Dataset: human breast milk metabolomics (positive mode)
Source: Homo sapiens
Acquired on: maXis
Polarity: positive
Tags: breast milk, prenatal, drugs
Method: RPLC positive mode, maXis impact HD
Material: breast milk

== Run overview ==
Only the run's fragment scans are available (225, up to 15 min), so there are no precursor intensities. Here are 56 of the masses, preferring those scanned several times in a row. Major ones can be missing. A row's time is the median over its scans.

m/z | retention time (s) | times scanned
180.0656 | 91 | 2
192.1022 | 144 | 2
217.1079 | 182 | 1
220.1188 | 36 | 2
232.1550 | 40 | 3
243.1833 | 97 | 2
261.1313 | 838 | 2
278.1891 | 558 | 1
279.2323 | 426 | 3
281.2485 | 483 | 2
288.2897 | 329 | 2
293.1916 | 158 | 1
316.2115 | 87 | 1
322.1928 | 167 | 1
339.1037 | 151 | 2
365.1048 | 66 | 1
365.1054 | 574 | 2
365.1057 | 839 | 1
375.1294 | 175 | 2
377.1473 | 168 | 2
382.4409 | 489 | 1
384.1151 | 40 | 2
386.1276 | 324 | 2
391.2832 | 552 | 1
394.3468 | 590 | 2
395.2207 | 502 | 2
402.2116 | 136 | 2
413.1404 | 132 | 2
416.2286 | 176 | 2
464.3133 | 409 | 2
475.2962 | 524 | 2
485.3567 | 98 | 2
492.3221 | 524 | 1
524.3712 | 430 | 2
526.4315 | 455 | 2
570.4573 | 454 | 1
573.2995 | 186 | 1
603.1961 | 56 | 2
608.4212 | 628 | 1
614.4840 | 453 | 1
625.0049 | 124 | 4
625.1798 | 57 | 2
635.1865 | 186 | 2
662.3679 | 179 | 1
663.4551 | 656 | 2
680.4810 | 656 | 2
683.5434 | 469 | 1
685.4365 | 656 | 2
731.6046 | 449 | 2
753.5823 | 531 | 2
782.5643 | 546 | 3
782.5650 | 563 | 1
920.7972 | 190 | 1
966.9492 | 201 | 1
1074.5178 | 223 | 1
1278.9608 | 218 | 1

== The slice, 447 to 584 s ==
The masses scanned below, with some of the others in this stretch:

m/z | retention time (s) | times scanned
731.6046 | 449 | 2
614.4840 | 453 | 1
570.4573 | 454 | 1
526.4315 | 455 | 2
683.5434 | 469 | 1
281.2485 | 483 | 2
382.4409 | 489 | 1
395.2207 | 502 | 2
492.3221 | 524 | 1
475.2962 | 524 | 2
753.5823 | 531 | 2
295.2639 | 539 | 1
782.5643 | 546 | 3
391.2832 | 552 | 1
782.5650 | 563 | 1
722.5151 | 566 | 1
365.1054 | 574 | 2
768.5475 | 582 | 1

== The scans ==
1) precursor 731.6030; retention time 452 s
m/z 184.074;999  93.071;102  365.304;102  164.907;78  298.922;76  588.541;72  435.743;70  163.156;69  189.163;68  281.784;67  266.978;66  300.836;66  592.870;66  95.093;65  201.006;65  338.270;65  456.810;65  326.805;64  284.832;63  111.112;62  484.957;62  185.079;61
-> SM 36:1;O2, C41H83N2O6P, [M+H]+; sphingomyelin by its class-specific fragments.

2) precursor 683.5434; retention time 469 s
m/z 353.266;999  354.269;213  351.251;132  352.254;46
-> Composition C38H76NaO8+; not identified further. (p = 0.99)

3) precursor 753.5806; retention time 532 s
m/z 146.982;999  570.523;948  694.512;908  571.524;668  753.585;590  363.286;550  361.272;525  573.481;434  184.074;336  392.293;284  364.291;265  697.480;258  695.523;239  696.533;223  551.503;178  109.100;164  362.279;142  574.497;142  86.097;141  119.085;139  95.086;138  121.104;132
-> Neutral losses: C3H9N to 694.512. Fragments with one fitting formula: 86.097 C5H12N+. No confident formula. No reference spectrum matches.

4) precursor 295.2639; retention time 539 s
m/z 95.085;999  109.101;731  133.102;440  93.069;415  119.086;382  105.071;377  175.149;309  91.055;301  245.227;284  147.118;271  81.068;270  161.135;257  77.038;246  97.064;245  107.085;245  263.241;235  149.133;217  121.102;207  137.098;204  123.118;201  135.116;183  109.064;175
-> Assigned product ions: 133.102 C10H13+, 119.086 C9H11+, 109.101 C8H13+, 105.071 C8H9+, 95.085 C7H11+, 93.069 C7H9+. Composition C19H35O2+; not identified further. (p = 1.00) Likely class: Fatty Acyls.

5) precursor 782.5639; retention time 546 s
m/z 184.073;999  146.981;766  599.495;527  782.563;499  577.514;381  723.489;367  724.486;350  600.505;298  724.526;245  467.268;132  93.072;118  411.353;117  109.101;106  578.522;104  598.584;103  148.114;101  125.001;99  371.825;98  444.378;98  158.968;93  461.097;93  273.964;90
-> Neutral losses: C3H9N to 723.489. Assigned product ions: 724.486 C38H72NNaO8P+, 723.489 C39H73NaO8P+, 146.981 C2H5NaO4P+, 109.101 C8H13+. Tentative composition C42H82NNaO8P+. (p = 0.58)

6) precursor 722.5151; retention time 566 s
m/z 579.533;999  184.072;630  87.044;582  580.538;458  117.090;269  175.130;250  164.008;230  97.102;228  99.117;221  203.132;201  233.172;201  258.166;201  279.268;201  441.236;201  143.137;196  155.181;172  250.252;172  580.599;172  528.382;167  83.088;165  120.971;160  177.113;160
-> The ion is best explained as C41H73NO7P+.

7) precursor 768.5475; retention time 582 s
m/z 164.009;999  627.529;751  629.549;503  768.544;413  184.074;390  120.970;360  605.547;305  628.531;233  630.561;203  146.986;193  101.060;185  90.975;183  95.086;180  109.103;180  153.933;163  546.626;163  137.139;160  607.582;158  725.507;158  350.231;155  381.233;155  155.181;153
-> Neutral losses: C2H8NO4P to 627.529. Tentative composition C41H80NNaO8P+. (p = 0.81) Likely class: Glycerophospholipids. This ion alone may not settle the call.

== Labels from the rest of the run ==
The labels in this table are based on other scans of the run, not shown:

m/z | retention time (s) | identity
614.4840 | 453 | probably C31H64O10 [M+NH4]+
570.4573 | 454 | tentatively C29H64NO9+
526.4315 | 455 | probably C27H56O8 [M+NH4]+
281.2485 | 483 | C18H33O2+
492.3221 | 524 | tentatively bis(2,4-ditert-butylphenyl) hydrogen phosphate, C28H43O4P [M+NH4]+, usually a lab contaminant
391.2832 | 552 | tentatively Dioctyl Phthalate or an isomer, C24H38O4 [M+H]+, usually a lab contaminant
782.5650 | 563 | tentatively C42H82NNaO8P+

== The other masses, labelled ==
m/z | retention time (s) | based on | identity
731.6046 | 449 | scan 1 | SM 36:1;O2, C41H83N2O6P [M+H]+
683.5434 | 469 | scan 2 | C38H76NaO8+
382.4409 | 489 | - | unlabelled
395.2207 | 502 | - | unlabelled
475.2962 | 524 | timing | probably [M+H]+ of the molecule that gives 492.3221 (C28H43O4P), usually a lab contaminant
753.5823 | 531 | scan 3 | unlabelled
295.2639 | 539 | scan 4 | C19H35O2+
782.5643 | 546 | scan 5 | tentatively C42H82NNaO8P+
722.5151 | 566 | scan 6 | C41H73NO7P+
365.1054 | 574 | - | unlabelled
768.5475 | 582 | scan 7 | tentatively C41H80NNaO8P+

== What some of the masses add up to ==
- At 524 s, 2 masses probably come from one molecule, tentatively bis(2,4-ditert-butylphenyl) hydrogen phosphate (C28H43O4P), usually a lab contaminant: 492.3221 [M+NH4]+ and 475.2962 [M+H]+.